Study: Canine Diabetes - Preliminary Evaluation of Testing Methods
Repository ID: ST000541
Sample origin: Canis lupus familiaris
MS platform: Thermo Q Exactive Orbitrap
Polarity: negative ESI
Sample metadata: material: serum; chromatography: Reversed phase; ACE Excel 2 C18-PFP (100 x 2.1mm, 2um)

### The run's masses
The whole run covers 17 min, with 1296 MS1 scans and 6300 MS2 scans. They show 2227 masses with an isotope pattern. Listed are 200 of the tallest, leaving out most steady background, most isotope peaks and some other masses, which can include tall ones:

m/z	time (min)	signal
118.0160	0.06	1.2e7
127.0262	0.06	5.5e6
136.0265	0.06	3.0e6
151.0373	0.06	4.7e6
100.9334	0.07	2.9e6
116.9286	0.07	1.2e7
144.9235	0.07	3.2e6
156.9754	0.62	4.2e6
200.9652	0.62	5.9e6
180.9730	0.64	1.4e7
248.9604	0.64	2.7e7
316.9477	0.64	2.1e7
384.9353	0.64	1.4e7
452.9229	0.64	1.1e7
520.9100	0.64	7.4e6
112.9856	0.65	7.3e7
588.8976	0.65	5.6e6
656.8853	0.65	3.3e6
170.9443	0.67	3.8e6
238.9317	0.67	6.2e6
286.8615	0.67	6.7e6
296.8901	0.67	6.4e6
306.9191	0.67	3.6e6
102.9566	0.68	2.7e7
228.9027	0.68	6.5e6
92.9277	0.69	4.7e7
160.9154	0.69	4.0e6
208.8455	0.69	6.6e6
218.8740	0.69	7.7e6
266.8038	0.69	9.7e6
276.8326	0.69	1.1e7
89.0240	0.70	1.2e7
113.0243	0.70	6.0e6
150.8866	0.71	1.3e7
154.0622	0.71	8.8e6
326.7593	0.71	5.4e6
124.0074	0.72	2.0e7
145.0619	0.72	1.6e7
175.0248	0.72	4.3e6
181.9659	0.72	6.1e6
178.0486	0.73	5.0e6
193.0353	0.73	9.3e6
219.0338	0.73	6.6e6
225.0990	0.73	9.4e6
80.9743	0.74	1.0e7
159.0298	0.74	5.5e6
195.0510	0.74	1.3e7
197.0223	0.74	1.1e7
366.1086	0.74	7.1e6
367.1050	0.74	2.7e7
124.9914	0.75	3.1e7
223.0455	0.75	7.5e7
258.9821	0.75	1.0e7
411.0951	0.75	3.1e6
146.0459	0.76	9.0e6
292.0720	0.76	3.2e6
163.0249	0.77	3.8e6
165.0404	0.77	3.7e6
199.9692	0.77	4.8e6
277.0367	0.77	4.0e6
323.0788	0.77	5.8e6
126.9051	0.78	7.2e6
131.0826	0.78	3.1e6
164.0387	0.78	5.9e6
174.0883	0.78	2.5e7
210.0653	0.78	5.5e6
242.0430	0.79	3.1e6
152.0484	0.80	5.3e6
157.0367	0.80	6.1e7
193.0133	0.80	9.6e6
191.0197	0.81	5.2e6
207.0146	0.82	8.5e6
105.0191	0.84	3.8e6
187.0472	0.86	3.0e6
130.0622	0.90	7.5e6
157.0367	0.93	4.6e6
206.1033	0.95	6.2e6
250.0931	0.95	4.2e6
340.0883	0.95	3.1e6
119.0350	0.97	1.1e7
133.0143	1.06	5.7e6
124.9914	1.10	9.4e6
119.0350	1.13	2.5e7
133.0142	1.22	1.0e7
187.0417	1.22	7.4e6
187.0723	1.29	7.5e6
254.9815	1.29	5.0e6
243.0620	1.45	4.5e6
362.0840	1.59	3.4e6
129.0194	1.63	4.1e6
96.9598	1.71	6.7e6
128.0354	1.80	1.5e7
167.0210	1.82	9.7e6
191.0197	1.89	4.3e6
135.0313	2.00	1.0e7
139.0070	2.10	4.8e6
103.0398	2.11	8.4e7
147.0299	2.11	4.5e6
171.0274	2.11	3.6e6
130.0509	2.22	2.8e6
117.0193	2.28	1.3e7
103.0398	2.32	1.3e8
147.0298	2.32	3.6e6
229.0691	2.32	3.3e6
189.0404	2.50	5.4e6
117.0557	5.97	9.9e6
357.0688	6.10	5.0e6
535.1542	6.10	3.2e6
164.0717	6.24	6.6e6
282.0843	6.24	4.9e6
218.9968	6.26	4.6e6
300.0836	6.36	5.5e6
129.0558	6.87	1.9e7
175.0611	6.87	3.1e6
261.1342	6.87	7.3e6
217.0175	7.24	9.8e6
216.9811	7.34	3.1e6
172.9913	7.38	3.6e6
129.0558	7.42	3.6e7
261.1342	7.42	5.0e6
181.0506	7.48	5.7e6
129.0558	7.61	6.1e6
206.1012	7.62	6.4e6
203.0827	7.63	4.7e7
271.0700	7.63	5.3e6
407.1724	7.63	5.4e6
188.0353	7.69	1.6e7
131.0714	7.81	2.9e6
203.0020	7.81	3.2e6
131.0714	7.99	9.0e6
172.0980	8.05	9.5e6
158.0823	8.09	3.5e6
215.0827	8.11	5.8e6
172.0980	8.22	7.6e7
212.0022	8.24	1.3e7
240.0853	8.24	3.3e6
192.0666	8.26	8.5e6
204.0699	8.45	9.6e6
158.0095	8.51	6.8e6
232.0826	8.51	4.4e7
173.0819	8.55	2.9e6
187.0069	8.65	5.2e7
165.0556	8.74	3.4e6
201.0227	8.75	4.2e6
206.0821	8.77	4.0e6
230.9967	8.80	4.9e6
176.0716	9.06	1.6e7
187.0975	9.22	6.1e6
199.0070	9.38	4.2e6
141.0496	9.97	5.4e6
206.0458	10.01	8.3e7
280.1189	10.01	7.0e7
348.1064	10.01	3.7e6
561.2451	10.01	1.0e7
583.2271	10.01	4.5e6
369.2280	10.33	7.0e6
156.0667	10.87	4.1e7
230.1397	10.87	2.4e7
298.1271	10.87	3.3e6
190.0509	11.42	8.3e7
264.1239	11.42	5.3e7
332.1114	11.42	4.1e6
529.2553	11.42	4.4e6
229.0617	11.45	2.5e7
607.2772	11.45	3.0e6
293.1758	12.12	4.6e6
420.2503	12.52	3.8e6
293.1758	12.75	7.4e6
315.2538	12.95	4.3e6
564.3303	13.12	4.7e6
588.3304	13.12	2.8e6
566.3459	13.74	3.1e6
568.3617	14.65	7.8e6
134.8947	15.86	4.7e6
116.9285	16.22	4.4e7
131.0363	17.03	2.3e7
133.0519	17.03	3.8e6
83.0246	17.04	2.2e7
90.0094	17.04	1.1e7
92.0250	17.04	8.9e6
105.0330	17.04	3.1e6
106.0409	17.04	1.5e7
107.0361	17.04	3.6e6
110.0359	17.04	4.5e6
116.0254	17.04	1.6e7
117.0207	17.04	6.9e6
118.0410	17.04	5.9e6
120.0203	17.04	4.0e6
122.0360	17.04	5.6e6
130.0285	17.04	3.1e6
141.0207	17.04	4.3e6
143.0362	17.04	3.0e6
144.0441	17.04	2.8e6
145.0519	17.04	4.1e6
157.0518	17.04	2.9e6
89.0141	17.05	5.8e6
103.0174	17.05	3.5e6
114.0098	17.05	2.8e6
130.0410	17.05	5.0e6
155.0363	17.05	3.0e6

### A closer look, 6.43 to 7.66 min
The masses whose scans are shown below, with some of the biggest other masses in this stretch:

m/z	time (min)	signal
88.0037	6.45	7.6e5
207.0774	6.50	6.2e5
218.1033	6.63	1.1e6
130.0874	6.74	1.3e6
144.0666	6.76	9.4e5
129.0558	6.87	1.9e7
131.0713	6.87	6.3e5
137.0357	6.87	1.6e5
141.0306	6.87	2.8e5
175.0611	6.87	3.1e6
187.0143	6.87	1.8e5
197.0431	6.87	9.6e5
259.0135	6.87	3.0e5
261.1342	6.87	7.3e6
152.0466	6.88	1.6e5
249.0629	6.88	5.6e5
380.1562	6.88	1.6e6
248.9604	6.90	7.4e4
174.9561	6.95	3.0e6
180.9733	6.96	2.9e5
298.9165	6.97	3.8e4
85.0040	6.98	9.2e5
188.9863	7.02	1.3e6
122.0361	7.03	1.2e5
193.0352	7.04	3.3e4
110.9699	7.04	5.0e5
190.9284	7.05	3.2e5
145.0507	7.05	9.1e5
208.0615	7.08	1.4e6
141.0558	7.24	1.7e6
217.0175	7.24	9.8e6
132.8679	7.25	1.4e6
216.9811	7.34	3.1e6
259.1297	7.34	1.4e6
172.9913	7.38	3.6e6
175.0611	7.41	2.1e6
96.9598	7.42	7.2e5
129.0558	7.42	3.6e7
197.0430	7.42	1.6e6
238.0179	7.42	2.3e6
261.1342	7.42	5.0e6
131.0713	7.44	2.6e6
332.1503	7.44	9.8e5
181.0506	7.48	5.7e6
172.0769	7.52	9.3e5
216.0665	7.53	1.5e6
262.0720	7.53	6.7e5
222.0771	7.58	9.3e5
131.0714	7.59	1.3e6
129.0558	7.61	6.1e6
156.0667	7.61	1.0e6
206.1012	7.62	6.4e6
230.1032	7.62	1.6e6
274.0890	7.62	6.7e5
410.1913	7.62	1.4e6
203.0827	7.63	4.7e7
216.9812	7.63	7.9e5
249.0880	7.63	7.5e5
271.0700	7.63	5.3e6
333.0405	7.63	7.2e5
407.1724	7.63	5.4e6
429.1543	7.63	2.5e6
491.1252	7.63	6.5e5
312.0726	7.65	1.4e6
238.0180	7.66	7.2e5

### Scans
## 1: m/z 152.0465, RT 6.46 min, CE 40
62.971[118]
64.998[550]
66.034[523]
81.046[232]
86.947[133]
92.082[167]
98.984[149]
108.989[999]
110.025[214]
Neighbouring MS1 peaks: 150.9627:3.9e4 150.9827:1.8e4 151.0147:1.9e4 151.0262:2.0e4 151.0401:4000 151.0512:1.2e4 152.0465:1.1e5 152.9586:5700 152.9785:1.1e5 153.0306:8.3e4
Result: Tentative composition C6H6N3O2-. Some main peaks are unassigned, so the spectrum may be mixed.

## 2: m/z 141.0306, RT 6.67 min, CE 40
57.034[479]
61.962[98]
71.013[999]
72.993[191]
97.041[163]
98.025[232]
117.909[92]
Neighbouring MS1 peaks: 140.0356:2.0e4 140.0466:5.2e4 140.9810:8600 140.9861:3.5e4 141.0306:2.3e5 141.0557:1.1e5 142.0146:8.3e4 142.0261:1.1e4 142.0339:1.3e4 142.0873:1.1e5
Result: The ion is C5H5N2O3-. (p = 0.94).
Fragment ions:
- 57.034: C3H5O- (loss of C2N2O2)
- 71.013: C3H3O2- (loss of C2H2N2O)
- 72.993: C2HO3- (loss of C3H4N2)
- 97.041: C4H5N2O- (loss of CO2)
- 98.025: C4H4NO2- (loss of HNCO)

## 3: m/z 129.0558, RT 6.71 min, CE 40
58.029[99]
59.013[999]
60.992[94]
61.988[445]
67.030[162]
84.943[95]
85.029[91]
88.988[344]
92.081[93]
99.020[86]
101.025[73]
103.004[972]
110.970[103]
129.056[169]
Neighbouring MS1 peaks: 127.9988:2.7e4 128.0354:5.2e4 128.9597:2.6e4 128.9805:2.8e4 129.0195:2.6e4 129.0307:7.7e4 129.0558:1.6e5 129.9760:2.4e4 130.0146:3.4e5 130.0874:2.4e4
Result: Tentative composition C6H9O3-. May be an in-source fragment. Some main peaks are unassigned, so the spectrum may be mixed. The spectrum may be mixed.

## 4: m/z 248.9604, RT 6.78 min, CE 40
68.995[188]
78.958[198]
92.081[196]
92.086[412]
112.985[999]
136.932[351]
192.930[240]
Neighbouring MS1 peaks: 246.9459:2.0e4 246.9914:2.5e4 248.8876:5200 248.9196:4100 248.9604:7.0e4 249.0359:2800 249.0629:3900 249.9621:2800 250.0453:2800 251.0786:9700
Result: Reads as inorganic or metal-containing ion. (p = 0.80)

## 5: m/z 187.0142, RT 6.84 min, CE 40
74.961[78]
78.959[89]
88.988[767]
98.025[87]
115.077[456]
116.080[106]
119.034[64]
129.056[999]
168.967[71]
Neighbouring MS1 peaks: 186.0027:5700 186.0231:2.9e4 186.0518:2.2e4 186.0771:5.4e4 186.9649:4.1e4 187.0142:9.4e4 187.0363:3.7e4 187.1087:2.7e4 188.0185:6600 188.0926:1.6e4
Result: No confident match or formula. The spectrum may be mixed.

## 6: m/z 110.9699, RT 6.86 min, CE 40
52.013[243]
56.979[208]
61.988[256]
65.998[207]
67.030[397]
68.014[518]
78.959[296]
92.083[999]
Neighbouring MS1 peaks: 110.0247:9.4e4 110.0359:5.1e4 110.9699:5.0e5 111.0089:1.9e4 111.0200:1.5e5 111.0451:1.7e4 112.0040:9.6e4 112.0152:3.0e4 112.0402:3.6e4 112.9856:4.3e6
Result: No confident match or formula.

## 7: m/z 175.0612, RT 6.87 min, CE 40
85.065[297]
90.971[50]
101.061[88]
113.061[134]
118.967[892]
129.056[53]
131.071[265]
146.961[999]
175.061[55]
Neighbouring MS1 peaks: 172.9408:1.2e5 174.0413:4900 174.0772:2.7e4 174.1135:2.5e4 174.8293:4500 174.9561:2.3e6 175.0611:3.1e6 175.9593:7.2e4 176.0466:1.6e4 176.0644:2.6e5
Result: Elutes with scan 3, and together they fit one molecule, C6H10O3, as [M-H]- there and [M+HCOO]- here. So this ion is probably C7H11O5-.

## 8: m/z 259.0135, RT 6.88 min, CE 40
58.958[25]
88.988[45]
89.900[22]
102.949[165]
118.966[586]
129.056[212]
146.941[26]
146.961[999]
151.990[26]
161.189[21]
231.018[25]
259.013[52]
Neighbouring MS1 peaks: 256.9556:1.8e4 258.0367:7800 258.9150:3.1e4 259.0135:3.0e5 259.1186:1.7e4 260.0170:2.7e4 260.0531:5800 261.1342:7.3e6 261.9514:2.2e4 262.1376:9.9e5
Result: Reads as inorganic or metal-containing ion. (p = 0.80)

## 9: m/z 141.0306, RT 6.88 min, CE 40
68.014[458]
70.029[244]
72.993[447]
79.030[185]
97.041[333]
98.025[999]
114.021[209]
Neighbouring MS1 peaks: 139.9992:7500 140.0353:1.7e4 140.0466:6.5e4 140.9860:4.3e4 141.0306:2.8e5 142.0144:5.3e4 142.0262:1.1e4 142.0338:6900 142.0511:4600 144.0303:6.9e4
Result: The ion is C5H5N2O3-. (p = 1.00).
Fragment ions:
- 68.014: C3H2NO- (loss of C2H3NO2)
- 70.029: C3H4NO- (loss of C2HNO2)
- 72.993: C2HO3- (loss of C3H4N2)
- 79.030: C4H3N2- (loss of CH2O3)
- 97.041: C4H5N2O- (loss of CO2)
- 98.025: C4H4NO2- (loss of HNCO)
- 114.021: C4H4NO3- (loss of HCN)

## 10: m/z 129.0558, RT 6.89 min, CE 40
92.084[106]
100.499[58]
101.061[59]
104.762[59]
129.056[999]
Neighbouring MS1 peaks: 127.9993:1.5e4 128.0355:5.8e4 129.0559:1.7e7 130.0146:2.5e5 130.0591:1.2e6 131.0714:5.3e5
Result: The ion is C6H9O3-. This ion alone may not settle the call.

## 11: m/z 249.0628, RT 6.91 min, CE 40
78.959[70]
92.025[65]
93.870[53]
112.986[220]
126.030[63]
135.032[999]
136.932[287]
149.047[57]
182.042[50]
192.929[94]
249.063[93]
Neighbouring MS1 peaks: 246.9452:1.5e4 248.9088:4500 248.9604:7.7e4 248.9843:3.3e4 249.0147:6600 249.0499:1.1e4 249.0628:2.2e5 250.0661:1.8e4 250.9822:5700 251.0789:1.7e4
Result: Tentative formulas, best first: C10H9N4O4-, score 0.77. If right, neutral C10H10N4O4, [M-H]-. If C10H9N4O4-: peaks explained: 149.047 C6H5N4O-, 135.032 C5H3N4O-, 126.030 C4H4N3O2-, 92.025 C4H2N3-.

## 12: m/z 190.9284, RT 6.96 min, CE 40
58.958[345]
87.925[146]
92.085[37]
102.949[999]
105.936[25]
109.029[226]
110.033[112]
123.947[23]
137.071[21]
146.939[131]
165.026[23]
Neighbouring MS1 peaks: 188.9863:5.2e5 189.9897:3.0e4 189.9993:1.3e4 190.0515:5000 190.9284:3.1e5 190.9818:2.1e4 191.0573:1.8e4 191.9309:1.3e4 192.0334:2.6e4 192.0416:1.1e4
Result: Reads as inorganic or metal-containing ion. (p = 0.80)

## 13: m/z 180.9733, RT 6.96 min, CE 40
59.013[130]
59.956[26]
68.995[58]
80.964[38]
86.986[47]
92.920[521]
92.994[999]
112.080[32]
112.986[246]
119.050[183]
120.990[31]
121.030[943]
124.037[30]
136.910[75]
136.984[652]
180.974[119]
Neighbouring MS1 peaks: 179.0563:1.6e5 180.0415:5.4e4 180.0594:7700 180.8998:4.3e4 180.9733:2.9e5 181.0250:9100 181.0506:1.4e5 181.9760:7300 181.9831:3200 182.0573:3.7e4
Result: Reads as inorganic or metal-containing ion. (p = 0.80)

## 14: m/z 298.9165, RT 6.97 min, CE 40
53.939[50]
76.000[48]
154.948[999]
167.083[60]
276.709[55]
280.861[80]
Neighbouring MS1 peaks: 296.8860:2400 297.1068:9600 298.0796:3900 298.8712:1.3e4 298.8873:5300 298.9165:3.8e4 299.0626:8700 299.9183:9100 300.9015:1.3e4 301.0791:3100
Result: Reads as inorganic or metal-containing ion. (p = 0.65)

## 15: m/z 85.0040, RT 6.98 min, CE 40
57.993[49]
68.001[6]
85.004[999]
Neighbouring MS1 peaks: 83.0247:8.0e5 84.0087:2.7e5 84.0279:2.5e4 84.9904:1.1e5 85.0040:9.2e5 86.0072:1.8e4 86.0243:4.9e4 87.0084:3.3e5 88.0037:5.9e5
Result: Likely formula C2H2N2O2 ([M-H]-, ion C2HN2O2-). (p = 0.99).
Fragment ions:
- 57.993: CNO2- (loss of HCN)
- 68.001: C2N2O-•
- 85.004: C2HN2O2- (precursor)
Ranked candidates for C2H2N2O2 [M-H]-:
- 1-cyano-N-hydroxyformamide, N#CC(=O)NO: 0.50
- Furoxan, [O-][n+]1ccno1: 0.07
- other: 0.43

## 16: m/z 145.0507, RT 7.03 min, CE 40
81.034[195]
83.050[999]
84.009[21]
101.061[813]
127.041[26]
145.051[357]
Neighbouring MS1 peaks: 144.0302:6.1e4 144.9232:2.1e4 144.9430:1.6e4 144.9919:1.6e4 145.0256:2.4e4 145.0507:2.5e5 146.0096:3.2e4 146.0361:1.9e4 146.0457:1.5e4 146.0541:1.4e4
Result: The ion is C6H9O4-. (p = 1.00). Class: Fatty Acyls.
Fragment ions:
- 81.034: C5H5O- (loss of CH2O2 + H2O)
- 83.050: C5H7O- (loss of CH2O3)
- 101.061: C5H9O2- (loss of CO2)
- 145.051: C6H9O4- (precursor)

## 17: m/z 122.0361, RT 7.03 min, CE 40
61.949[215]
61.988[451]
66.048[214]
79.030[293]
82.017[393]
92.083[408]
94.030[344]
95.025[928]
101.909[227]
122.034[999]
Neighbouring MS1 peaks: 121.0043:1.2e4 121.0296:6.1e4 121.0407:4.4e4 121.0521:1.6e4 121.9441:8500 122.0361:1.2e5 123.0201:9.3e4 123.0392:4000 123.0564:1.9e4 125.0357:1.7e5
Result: Losses from the precursor: HCN to 95.025, HNCO to 79.030.

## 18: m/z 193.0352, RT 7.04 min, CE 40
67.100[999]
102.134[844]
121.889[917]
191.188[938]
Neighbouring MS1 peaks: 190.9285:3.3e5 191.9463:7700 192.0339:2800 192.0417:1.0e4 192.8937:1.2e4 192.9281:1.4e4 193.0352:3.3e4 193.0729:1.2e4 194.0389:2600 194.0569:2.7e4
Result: Tentative composition C6H9O7-. Some main peaks are unassigned, so the spectrum may be mixed. The spectrum may be mixed.

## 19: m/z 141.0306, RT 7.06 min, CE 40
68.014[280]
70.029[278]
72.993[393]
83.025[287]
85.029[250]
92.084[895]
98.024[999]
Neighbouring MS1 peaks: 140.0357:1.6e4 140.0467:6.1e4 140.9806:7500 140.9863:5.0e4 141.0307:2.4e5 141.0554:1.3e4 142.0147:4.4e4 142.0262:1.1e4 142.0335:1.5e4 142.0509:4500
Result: The ion is C5H5N2O3-. (p = 1.00).
Fragment ions:
- 68.014: C3H2NO- (loss of C2H3NO2)
- 70.029: C3H4NO- (loss of C2HNO2)
- 72.993: C2HO3- (loss of C3H4N2)
- 83.025: C3H3N2O- (loss of C2H2O2)
- 85.029: C4H5O2- (loss of CN2O)
- 98.024: C4H4NO2- (loss of HNCO)

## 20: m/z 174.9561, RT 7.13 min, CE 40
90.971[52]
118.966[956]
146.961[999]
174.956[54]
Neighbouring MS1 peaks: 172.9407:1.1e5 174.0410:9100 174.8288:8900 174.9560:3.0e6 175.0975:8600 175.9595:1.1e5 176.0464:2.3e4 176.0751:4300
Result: Likely calcium adduct ion: CaC3H3O6-. (p = 0.89)

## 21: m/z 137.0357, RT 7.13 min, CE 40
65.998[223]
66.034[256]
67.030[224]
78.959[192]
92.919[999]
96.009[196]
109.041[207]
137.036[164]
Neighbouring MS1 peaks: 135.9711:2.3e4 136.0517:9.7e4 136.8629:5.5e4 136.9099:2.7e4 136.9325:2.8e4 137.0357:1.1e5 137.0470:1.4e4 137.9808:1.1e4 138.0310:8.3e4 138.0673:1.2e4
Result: The ion is C6H5N2O2-. The spectrum may be mixed.

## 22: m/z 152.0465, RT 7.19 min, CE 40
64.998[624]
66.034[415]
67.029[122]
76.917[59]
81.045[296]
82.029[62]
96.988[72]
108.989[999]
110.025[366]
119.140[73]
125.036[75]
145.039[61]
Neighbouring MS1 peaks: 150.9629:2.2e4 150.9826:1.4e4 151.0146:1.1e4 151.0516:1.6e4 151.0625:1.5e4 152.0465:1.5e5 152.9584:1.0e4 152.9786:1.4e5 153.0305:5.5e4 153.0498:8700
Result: Tentative composition C6H6N3O2-. Some main peaks are unassigned, so the spectrum may be mixed.

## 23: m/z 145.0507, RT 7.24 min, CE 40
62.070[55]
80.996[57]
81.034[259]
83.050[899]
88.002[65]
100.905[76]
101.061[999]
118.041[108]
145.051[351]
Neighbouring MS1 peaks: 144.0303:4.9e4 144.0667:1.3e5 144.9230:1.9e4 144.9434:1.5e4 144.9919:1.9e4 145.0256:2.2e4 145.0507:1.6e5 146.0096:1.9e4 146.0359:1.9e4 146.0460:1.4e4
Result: The ion is C6H9O4-. (p = 1.00). Class: Fatty Acyls.
Fragment ions:
- 81.034: C5H5O- (loss of CH2O2 + H2O)
- 83.050: C5H7O- (loss of CH2O3)
- 101.061: C5H9O2- (loss of CO2)
- 145.051: C6H9O4- (precursor)

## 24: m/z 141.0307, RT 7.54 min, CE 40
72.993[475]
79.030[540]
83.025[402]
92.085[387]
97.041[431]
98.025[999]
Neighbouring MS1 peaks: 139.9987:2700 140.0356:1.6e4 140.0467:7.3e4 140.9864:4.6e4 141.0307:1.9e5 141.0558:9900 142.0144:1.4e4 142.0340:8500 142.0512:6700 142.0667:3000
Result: The ion is C5H5N2O3-. (p = 0.99).
Fragment ions:
- 72.993: C2HO3- (loss of C3H4N2)
- 79.030: C4H3N2- (loss of CH2O3)
- 83.025: C3H3N2O- (loss of C2H2O2)
- 97.041: C4H5N2O- (loss of CO2)
- 98.025: C4H4NO2- (loss of HNCO)

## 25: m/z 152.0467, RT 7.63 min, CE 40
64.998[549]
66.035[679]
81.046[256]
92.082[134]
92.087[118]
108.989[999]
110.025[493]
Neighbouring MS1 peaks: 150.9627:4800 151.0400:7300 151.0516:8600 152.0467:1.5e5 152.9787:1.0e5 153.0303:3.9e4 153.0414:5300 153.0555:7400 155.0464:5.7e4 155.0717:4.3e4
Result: Tentative composition C6H6N3O2-. Some main peaks are unassigned, so the spectrum may be mixed.

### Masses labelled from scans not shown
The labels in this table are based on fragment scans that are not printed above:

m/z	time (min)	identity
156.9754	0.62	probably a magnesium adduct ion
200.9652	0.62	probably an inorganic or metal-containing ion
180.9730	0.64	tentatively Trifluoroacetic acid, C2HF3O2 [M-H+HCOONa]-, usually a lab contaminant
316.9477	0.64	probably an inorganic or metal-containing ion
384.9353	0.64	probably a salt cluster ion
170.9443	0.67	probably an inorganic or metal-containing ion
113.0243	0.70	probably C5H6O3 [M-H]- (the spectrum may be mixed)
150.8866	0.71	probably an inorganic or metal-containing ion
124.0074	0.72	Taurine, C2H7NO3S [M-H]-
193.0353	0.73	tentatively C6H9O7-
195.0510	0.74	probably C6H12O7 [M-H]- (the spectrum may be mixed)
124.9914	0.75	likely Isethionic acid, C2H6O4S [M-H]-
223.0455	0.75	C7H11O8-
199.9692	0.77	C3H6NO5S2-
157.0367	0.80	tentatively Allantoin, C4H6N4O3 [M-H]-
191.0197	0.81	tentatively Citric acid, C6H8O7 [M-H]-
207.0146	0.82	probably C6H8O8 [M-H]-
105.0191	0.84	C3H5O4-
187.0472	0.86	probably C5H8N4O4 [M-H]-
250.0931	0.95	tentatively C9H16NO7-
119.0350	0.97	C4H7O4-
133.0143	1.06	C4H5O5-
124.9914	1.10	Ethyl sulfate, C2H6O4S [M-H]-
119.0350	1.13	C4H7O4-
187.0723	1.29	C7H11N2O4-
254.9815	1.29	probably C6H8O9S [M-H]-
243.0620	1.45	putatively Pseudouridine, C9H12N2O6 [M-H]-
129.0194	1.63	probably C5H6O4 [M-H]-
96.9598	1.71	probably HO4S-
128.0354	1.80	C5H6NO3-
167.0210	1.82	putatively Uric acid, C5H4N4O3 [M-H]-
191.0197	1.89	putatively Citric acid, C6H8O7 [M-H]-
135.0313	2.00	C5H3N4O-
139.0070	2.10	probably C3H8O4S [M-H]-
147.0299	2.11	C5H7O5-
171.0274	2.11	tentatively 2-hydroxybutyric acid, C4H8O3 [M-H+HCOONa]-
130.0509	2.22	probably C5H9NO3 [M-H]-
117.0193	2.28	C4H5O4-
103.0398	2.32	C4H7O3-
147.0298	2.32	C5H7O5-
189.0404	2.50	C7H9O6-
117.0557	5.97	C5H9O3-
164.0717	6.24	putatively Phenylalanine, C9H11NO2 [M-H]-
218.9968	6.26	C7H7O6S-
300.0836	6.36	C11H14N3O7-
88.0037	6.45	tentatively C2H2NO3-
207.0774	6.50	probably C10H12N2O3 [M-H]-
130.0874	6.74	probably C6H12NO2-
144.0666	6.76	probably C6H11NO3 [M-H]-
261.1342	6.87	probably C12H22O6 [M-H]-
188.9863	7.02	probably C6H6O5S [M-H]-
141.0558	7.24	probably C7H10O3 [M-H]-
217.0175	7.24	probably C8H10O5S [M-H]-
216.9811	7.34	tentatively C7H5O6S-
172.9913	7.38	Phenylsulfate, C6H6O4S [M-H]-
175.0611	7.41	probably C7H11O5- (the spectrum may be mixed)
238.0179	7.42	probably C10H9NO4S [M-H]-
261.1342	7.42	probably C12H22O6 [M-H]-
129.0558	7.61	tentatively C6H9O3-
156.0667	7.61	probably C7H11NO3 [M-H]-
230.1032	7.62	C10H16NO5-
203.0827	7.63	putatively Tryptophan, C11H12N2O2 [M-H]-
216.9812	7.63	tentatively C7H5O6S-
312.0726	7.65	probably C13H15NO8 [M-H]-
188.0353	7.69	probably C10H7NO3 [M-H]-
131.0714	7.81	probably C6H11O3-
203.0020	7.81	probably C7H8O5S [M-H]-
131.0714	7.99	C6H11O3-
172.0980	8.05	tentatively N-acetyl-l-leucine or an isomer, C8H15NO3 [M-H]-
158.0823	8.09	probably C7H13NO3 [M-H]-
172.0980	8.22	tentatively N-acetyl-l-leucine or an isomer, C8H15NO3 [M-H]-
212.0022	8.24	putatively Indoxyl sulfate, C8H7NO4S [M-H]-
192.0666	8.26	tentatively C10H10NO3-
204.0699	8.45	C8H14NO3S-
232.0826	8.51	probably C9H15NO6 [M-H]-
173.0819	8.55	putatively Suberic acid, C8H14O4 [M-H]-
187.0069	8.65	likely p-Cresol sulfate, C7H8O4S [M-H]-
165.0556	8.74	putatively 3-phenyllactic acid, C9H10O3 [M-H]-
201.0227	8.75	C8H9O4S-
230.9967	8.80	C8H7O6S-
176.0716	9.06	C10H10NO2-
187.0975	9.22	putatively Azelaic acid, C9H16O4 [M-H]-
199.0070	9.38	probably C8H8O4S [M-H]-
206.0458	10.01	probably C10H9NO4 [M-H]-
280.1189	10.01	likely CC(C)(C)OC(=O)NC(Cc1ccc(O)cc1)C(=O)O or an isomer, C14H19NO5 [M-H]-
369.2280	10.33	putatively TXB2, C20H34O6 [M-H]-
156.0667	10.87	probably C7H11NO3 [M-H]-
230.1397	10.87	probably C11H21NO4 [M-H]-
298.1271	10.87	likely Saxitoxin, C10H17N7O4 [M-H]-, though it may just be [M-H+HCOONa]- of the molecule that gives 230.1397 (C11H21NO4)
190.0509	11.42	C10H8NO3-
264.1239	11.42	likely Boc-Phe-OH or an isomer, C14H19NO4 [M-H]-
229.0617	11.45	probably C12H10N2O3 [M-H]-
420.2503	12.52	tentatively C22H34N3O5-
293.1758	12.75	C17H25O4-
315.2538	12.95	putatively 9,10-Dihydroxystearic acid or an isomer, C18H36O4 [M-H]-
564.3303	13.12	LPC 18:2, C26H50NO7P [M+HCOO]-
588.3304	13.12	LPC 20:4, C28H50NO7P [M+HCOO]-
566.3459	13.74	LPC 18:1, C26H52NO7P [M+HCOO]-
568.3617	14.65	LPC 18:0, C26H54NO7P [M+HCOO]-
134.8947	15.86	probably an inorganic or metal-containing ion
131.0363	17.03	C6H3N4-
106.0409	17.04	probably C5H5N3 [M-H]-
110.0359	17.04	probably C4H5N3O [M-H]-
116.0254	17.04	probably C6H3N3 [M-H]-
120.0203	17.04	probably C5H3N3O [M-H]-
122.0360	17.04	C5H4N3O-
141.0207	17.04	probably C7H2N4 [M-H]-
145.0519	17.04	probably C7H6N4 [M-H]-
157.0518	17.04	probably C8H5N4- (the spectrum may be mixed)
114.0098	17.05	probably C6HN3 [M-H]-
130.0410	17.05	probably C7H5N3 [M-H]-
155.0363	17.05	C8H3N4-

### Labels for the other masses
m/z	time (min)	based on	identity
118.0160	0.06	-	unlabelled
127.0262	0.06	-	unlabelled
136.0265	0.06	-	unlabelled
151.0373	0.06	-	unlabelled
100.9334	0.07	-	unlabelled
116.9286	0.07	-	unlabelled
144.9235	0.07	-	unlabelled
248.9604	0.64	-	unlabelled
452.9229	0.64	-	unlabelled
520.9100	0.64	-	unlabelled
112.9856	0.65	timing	probably [M-H]- of the molecule that gives 180.9730 (tentatively Trifluoroacetic acid), usually a lab contaminant
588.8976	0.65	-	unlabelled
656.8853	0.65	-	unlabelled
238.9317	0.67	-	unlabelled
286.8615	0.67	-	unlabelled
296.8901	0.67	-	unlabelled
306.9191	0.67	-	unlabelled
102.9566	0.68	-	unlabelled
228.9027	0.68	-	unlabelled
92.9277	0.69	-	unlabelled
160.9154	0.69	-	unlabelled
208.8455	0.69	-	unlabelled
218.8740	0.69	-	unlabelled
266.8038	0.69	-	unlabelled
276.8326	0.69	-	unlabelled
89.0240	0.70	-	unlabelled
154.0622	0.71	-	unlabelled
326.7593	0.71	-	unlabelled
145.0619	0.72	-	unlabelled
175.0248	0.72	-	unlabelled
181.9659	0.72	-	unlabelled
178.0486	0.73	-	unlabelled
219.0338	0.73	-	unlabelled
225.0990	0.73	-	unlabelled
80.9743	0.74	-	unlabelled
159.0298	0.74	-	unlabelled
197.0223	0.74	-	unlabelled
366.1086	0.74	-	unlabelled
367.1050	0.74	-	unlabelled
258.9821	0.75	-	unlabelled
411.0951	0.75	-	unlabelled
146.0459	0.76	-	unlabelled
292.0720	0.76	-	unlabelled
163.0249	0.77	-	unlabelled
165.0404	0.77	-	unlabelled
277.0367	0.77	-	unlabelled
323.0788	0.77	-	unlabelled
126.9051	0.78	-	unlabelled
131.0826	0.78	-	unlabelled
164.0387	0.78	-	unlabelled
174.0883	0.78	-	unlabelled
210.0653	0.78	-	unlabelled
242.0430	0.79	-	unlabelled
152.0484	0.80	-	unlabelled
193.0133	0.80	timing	probably [M+Cl]- of the molecule that gives 157.0367 (tentatively Allantoin)
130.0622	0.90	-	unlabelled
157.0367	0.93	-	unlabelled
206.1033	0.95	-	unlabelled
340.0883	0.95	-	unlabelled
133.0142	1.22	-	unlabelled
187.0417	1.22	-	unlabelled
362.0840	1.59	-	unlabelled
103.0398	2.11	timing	probably [M-H]- of the molecule that gives 171.0274 (tentatively 2-hydroxybutyric acid)
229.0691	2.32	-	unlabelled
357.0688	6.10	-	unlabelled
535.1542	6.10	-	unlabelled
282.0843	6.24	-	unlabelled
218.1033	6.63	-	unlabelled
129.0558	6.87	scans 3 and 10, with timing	probably [M-H]- of the molecule that gives 175.0611 (C6H10O3)
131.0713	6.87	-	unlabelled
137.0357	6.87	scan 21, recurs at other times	probably C6H5N2O2- (the spectrum may be mixed) (perhaps background, or a peak's tail)
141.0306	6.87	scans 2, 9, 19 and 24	C5H5N2O3-
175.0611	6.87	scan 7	probably C7H11O5- (the spectrum may be mixed), which with 129.0558 and 197.0431 fits [M+HCOO]- of C6H10O3
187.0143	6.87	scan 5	unlabelled
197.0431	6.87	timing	probably [M-H+HCOONa]- of the molecule that gives 175.0611 (C6H10O3)
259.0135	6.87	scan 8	probably an inorganic or metal-containing ion
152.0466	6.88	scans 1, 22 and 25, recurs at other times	tentatively C6H6N3O2- (the spectrum may be mixed) (perhaps background, or a peak's tail)
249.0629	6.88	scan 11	unlabelled
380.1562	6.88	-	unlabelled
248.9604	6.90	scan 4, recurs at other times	probably an inorganic or metal-containing ion (perhaps background, or a peak's tail)
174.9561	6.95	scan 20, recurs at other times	probably a calcium adduct ion (perhaps background, or a peak's tail)
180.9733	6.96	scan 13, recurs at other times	probably an inorganic or metal-containing ion (perhaps background, or a peak's tail)
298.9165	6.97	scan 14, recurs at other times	probably an inorganic or metal-containing ion (perhaps background, or a peak's tail)
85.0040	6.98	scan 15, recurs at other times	probably C2H2N2O2 [M-H]- (perhaps background, or a peak's tail)
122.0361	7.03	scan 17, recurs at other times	unlabelled (perhaps background, or a peak's tail)
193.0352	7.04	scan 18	tentatively C6H9O7- (the spectrum may be mixed)
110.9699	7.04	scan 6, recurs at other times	unlabelled (perhaps background, or a peak's tail)
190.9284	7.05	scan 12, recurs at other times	probably an inorganic or metal-containing ion (perhaps background, or a peak's tail)
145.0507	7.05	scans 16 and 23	C6H9O4-
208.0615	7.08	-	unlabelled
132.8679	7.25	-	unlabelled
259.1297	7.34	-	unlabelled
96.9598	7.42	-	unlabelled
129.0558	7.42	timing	probably [M-H]- of the molecule that gives 175.0611 (C6H10O3)
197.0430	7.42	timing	probably [M-H+HCOONa]- of the molecule that gives 175.0611 (C6H10O3)
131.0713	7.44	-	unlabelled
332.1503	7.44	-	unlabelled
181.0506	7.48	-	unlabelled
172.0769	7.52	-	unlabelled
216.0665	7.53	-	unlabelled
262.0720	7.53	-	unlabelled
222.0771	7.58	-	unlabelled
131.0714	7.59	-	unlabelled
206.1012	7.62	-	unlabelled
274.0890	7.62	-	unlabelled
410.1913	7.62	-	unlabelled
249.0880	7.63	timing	probably [M+HCOO]- of the molecule that gives 203.0827 (putatively Tryptophan)
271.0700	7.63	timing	probably [M-H+HCOONa]- of the molecule that gives 203.0827 (putatively Tryptophan)
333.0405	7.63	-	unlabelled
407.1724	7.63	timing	probably [2M-H]- of the molecule that gives 203.0827 (putatively Tryptophan)
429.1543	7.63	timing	probably [2M+Na-2H]- of the molecule that gives 203.0827 (putatively Tryptophan)
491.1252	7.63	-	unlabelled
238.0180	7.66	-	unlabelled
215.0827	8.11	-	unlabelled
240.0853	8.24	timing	probably [M-H+HCOONa]- of the molecule that gives 172.0980 (tentatively N-acetyl-l-leucine or an isomer)
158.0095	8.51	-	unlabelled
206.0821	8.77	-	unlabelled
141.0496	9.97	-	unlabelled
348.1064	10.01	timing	probably [M-H+HCOONa]- of the molecule that gives 280.1189 (likely CC(C)(C)OC(=O)NC(Cc1ccc(O)cc1)C(=O)O or an isomer)
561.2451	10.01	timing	probably [2M-H]- of the molecule that gives 280.1189 (likely CC(C)(C)OC(=O)NC(Cc1ccc(O)cc1)C(=O)O or an isomer)
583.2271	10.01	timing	probably [2M+Na-2H]- of the molecule that gives 280.1189 (likely CC(C)(C)OC(=O)NC(Cc1ccc(O)cc1)C(=O)O or an isomer)
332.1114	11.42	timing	probably [M-H+HCOONa]- of the molecule that gives 264.1239 (likely Boc-Phe-OH or an isomer)
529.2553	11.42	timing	probably [2M-H]- of the molecule that gives 264.1239 (likely Boc-Phe-OH or an isomer)
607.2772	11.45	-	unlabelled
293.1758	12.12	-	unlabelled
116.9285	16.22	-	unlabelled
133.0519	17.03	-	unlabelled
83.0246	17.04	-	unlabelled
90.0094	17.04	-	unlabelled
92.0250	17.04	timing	probably [M-H-H2O]- of the molecule that gives 110.0359 (C4H5N3O)
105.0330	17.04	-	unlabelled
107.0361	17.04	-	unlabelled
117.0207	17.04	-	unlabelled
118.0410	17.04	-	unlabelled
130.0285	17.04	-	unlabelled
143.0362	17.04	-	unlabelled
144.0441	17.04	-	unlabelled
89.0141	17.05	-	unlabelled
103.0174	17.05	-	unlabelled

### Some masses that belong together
- At 0.64 min, 2 masses probably come from one molecule, tentatively Trifluoroacetic acid (C2HF3O2), usually a lab contaminant: 180.9730 [M-H+HCOONa]- and 112.9856 [M-H]-.
- At 0.80 min, 2 masses probably come from one molecule, tentatively Allantoin (C4H6N4O3): 157.0367 [M-H]- and 193.0133 [M+Cl]-.
- At 2.11 min, 2 masses probably come from one molecule, tentatively 2-hydroxybutyric acid (C4H8O3): 171.0274 [M-H+HCOONa]- and 103.0398 [M-H]-.
- At 6.87 min, 3 masses probably come from one molecule, C6H10O3: 175.0611 [M+HCOO]-, 129.0558 [M-H]- and 197.0431 [M-H+HCOONa]-.
- At 7.41 min, 3 masses probably come from one molecule, C6H10O3: 175.0611 [M+HCOO]-, 129.0558 [M-H]- and 197.0430 [M-H+HCOONa]-.
- At 7.63 min, 5 masses probably come from one molecule, putatively Tryptophan (C11H12N2O2): 203.0827 [M-H]-, 249.0880 [M+HCOO]-, 271.0700 [M-H+HCOONa]-, 407.1724 [2M-H]- and 429.1543 [2M+Na-2H]-.
- At 8.22 min, 2 masses probably come from one molecule, tentatively N-acetyl-l-leucine or an isomer (C8H15NO3): 172.0980 [M-H]- and 240.0853 [M-H+HCOONa]-.
- At 10.01 min, 4 masses probably come from one molecule, likely CC(C)(C)OC(=O)NC(Cc1ccc(O)cc1)C(=O)O or an isomer (C14H19NO5): 280.1189 [M-H]-, 348.1064 [M-H+HCOONa]-, 561.2451 [2M-H]- and 583.2271 [2M+Na-2H]-.
- At 11.42 min, 3 masses probably come from one molecule, likely Boc-Phe-OH or an isomer (C14H19NO4): 264.1239 [M-H]-, 332.1114 [M-H+HCOONa]- and 529.2553 [2M-H]-.
- At 17.04 min, 2 masses probably come from one molecule, C4H5N3O: 110.0359 [M-H]- and 92.0250 [M-H-H2O]-.